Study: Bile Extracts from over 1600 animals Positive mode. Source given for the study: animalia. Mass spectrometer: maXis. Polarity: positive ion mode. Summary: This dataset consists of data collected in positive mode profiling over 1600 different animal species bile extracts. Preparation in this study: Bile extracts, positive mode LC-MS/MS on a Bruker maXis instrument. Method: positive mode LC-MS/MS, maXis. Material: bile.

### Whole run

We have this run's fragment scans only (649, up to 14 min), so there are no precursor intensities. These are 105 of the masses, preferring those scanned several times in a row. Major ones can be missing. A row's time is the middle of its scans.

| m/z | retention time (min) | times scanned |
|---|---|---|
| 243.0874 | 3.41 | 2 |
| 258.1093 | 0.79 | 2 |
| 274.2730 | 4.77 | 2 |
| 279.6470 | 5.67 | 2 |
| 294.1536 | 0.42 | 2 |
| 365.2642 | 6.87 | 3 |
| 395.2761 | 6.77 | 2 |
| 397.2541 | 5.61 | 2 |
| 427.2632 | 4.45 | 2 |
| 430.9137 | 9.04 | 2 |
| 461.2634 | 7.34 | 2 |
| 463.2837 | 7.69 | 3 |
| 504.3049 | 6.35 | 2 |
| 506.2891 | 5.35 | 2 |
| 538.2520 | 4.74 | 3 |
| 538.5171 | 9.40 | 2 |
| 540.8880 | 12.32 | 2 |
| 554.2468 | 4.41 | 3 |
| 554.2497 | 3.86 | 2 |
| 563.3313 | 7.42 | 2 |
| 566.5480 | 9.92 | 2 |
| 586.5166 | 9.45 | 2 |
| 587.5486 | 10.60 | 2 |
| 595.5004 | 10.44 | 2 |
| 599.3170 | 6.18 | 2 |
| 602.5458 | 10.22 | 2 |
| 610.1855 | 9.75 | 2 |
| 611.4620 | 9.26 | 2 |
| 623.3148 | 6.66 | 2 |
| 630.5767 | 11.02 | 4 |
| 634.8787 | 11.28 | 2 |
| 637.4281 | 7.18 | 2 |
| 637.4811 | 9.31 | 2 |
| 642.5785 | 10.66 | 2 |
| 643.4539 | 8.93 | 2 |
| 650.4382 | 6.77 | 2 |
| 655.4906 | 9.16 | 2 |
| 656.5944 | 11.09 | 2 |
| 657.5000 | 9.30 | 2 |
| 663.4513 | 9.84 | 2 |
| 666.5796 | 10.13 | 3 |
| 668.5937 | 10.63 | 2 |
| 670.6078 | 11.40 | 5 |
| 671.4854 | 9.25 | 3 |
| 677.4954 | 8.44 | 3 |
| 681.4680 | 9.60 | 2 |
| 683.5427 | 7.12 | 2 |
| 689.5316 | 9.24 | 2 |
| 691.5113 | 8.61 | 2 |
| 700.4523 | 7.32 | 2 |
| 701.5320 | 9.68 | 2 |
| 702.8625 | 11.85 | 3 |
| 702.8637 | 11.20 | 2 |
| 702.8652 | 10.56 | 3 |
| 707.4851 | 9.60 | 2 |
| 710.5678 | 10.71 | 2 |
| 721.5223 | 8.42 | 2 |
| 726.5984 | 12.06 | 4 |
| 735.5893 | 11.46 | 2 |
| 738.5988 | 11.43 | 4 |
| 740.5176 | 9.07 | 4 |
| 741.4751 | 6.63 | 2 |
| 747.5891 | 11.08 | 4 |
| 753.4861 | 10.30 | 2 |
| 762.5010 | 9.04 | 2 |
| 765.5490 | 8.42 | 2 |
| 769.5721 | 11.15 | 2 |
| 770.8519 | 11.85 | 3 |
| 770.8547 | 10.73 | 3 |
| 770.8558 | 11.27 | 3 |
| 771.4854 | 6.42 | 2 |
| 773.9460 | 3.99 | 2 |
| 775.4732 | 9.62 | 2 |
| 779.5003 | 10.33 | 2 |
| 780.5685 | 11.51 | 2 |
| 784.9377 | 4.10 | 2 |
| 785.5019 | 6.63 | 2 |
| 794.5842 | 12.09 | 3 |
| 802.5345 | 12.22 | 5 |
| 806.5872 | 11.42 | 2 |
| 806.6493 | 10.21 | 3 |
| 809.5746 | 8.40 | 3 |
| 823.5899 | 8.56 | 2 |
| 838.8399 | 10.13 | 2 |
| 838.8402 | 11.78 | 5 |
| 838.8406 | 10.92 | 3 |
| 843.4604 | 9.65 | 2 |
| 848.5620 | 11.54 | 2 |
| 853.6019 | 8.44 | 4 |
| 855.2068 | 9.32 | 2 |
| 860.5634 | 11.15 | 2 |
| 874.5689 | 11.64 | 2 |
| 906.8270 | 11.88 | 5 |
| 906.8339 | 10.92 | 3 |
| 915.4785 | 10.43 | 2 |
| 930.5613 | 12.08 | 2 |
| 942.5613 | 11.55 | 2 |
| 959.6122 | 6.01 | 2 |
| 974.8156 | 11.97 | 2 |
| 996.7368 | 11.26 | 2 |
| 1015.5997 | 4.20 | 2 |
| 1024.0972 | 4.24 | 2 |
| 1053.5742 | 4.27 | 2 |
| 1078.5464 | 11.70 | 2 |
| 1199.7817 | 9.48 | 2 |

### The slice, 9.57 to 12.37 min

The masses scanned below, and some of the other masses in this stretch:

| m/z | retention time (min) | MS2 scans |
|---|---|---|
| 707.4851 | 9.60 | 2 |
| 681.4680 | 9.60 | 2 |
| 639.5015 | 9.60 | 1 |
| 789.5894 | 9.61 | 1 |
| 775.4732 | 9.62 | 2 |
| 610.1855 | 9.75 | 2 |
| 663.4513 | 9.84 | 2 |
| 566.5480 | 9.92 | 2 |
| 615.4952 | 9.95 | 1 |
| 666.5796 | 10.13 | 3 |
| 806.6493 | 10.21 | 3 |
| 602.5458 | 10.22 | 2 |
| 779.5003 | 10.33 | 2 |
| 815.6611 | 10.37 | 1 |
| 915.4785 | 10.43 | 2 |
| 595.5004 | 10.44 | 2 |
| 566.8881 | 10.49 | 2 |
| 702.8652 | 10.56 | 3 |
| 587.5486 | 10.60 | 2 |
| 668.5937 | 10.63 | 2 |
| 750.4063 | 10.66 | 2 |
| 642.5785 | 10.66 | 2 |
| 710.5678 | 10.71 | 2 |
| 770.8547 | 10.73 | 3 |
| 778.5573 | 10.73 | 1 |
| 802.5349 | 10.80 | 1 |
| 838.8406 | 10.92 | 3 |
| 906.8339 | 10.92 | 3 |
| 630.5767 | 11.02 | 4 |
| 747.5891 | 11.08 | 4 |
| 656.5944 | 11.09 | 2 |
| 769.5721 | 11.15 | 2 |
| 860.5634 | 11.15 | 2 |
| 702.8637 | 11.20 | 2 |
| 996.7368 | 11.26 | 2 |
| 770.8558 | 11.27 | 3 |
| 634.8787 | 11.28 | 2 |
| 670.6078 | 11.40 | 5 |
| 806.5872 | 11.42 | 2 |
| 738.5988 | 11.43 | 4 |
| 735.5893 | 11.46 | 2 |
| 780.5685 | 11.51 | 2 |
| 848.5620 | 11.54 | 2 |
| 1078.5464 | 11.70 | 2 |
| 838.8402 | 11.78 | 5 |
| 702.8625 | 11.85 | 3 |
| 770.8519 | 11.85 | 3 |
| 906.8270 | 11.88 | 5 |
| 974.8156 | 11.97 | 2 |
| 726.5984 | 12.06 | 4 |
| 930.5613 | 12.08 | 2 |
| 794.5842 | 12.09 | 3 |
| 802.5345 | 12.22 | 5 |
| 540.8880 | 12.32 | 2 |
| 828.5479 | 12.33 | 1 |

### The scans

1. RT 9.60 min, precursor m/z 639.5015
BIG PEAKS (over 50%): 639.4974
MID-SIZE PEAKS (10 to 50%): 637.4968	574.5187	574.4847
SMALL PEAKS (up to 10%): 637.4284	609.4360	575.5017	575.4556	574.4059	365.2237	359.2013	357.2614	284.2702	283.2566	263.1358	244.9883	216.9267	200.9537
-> Best ion formula, uncertain: C41H67O5+. This scan alone may not settle the call.

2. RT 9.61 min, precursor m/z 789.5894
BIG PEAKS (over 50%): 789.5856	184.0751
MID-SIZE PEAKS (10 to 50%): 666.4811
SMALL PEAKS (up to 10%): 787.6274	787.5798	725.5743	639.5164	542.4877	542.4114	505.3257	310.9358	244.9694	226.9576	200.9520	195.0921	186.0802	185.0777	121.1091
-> Tentatively the lipid SM 41:7;O2 (C46H81N2O6P, [M+H]+).
Fragment ions:
  184.0751 = C12H10NO+
  666.4811 = C38H69NO6P+
  725.5743 = C45H78N2O3P+
  789.5856 = precursor

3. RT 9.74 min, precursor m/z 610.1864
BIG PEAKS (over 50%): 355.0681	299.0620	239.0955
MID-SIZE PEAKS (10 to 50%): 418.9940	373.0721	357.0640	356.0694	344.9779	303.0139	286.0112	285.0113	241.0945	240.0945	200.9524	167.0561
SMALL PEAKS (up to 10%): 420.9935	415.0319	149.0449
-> Reads as siloxane background ion.

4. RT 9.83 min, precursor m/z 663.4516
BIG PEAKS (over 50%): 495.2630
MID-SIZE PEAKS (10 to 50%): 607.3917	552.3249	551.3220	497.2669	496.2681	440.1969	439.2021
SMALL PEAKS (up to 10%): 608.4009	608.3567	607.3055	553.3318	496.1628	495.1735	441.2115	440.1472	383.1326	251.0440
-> [M+H]+ of C42H63O4P, probably Tris(2,4-di-tert-butylphenyl)phosphate, CC(C)(C)c1ccc(OP(=O)(Oc2ccc(C(C)(C)C)cc2C(C)(C)C)Oc2ccc(C(C)(C)C)cc2C(C)(C)C)c(C(C)(C)C)c1.
Chance of each structure for C42H63O4P [M+H]+:
  Tris(2,4-di-tert-butylphenyl)phosphate, CC(C)(C)c1ccc(OP(=O)(Oc2ccc(C(C)(C)C)cc2C(C)(C)C)Oc2ccc(C(C)(C)C)cc2C(C)(C)C)c(C(C)(C)C)c1: 83%
  something else: 17%
Fragment ions:
  439.2021 = C26H32O4P+
  495.2630 = C30H40O4P+
  551.3220 = C34H48O4P+
  607.3917 = C38H56O4P+

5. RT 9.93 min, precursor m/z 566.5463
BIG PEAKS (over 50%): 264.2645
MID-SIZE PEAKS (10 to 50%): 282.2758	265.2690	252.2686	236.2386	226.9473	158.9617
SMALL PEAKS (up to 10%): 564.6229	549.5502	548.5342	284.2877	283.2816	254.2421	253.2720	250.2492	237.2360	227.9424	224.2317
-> The ion is C36H72NO3+. Much of the strong signal is not assigned to this ion.

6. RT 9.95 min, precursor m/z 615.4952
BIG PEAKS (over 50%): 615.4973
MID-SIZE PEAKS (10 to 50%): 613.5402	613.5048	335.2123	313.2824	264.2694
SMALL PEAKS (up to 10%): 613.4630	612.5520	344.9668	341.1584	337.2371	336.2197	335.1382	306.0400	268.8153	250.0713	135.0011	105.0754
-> Best ion formula, uncertain: C37H68NaO5+. This scan alone may not settle the call.

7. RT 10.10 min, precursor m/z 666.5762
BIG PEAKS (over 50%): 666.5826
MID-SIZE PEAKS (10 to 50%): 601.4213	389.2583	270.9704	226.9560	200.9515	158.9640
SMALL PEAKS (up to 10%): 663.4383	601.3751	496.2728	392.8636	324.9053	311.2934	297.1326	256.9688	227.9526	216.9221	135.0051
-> Reads as inorganic or metal-containing ion. This scan alone may not settle the call.

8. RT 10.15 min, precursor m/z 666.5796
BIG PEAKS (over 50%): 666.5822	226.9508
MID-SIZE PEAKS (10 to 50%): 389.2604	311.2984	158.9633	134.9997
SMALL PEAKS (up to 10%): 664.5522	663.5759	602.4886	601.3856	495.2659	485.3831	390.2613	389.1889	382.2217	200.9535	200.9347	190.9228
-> Reads as inorganic or metal-containing ion. This scan alone may not settle the call.

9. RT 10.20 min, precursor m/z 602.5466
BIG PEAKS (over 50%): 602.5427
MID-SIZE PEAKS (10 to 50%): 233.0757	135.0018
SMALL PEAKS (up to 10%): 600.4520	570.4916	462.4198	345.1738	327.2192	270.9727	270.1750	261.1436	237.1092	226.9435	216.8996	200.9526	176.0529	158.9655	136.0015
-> The ion is C37H73NNaO3+. Another ion of the same compound would help confirm this.

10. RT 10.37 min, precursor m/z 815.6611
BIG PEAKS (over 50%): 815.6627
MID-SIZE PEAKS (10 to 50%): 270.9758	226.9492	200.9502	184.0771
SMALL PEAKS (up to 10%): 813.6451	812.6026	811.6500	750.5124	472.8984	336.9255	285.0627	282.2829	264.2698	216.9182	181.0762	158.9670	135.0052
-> Best ion formula, uncertain: C46H92N2O7P+. This scan alone may not settle the call.

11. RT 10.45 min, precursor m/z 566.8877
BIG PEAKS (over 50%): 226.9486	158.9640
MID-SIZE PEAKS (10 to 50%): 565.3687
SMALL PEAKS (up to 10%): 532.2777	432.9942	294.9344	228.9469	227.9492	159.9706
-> Reads as salt cluster ion.

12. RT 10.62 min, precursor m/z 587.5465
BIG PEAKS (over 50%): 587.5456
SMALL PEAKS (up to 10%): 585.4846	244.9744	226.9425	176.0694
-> Reads as inorganic or metal-containing ion. This scan alone may not settle the call.

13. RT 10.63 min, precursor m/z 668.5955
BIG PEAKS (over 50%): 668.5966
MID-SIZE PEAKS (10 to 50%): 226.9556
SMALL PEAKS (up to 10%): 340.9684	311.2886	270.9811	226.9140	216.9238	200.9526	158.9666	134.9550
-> Reads as inorganic or metal-containing ion.

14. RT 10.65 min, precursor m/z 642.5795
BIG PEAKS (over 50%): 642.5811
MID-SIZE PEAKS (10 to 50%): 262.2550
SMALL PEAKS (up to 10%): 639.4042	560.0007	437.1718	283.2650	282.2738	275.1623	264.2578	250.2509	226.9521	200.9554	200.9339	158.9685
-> Best ion formula, uncertain: C42H76NO3+.

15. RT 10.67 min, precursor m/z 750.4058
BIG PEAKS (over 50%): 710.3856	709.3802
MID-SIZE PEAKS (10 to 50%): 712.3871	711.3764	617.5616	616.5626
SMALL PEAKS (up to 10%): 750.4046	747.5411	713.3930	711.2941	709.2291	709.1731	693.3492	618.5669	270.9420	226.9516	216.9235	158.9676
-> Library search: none. Tentative formulas, best first: C39H60NO13+, score 0.09.

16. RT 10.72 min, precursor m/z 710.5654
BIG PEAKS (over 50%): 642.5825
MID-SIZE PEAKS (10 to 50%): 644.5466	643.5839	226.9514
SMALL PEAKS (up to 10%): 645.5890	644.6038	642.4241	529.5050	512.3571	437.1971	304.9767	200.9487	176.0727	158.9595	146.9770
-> Best ion formula, uncertain: C43H77NNaO5+. Another ion of the same compound would help confirm this.

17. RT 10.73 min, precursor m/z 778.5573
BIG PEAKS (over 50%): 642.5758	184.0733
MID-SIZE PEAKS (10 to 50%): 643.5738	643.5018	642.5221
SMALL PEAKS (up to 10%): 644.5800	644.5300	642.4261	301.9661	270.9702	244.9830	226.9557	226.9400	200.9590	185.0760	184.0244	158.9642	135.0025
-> Tentatively the lipid PS 35:0 (C41H80NO10P, [M+H]+).
Fragment ions:
  184.0244 = C7H6NO5+
  184.0733 = C5H15NO4P+
  642.5221 = C37H73NO5P+
  643.5018 = C37H72O6P+
  643.5738 = C39H80O4P+
  644.5300 = C37H75NO5P+

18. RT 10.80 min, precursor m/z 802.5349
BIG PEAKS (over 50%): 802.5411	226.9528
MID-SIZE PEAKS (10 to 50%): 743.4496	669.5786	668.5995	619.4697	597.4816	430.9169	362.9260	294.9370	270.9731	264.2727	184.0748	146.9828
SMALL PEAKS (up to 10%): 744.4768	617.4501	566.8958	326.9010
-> Best ion formula, uncertain: C46H77NO8P+. This scan alone may not settle the call.

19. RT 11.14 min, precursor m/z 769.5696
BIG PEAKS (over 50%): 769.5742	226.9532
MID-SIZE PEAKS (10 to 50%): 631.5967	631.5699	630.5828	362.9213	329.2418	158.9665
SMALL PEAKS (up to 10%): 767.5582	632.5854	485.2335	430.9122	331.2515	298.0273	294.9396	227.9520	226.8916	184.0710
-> Best ion formula, uncertain: C44H82O8P+. Another ion of the same compound would help confirm this.

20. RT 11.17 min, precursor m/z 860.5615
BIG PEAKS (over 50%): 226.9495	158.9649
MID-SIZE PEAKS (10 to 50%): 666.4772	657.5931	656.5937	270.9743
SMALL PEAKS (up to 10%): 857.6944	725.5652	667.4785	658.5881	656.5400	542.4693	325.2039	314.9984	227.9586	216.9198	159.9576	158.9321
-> Best ion formula, uncertain: C43H84NNaO12P+. Another ion of the same compound would help confirm this. Much of the strong signal is not assigned to this ion.

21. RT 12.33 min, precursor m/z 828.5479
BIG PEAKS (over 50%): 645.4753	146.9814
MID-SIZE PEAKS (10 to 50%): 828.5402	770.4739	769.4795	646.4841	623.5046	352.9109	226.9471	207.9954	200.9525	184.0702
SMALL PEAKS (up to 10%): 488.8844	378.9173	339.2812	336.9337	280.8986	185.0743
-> Likely the lipid PC O-38:7;O (C46H80NO8P, [M+Na]+).
Fragment ions:
  146.9814 = C2H5NaO4P+
  769.4795 = C43H71NaO8P+
  770.4739 = C42H70NNaO8P+
  828.5402 = precursor

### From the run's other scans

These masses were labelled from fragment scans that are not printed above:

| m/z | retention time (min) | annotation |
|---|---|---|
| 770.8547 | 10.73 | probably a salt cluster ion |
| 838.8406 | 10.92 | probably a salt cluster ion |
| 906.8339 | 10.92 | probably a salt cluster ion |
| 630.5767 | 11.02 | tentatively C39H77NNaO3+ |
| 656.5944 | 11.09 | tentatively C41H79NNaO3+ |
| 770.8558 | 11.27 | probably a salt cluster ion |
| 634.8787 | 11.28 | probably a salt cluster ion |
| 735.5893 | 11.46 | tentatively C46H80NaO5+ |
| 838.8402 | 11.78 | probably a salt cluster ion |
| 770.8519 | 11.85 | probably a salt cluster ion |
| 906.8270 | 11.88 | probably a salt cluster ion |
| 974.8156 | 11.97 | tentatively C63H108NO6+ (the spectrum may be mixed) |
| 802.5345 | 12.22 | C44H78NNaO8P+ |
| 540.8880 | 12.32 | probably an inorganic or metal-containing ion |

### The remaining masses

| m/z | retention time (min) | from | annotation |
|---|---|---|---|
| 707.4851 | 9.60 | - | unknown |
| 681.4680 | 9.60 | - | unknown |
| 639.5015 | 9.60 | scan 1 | tentatively C41H67O5+ |
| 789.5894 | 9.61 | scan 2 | tentatively SM 41:7;O2, C46H81N2O6P [M+H]+ |
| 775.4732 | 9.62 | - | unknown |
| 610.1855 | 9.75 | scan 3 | probably a siloxane background ion |
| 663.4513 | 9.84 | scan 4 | likely Tris(2,4-di-tert-butylphenyl)phosphate, C42H63O4P [M+H]+, usually a lab contaminant |
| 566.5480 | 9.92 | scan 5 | probably C36H72NO3+ (the spectrum may be mixed) |
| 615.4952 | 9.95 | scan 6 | tentatively C37H68NaO5+ |
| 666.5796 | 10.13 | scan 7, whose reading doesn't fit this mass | unknown |
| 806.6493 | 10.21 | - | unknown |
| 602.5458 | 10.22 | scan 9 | probably C37H73NNaO3+ |
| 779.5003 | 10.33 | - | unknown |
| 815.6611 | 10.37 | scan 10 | tentatively C46H92N2O7P+ |
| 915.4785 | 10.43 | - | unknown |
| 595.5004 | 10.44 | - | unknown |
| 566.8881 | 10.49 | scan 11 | probably a salt cluster ion |
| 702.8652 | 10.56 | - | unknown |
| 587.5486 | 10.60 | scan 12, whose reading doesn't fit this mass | unknown |
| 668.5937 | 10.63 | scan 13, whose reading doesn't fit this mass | unknown |
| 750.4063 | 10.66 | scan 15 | unknown |
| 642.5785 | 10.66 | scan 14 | tentatively C42H76NO3+ |
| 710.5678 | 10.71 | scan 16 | tentatively C43H77NNaO5+ |
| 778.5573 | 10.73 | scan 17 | tentatively PS 35:0, C41H80NO10P [M+H]+ |
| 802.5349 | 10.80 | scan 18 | tentatively C46H77NO8P+ |
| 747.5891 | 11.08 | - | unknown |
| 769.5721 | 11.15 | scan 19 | tentatively C44H82O8P+ |
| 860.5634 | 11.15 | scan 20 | tentatively C43H84NNaO12P+ (the spectrum may be mixed) |
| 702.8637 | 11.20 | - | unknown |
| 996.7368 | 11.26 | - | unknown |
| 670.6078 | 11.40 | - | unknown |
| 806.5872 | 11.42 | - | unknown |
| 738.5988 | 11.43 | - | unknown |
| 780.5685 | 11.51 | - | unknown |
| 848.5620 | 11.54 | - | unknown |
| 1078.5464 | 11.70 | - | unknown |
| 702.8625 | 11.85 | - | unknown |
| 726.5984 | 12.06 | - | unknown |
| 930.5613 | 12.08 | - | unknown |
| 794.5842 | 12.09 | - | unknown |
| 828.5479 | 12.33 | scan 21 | likely PC O-38:7;O, C46H80NO8P [M+Na]+ |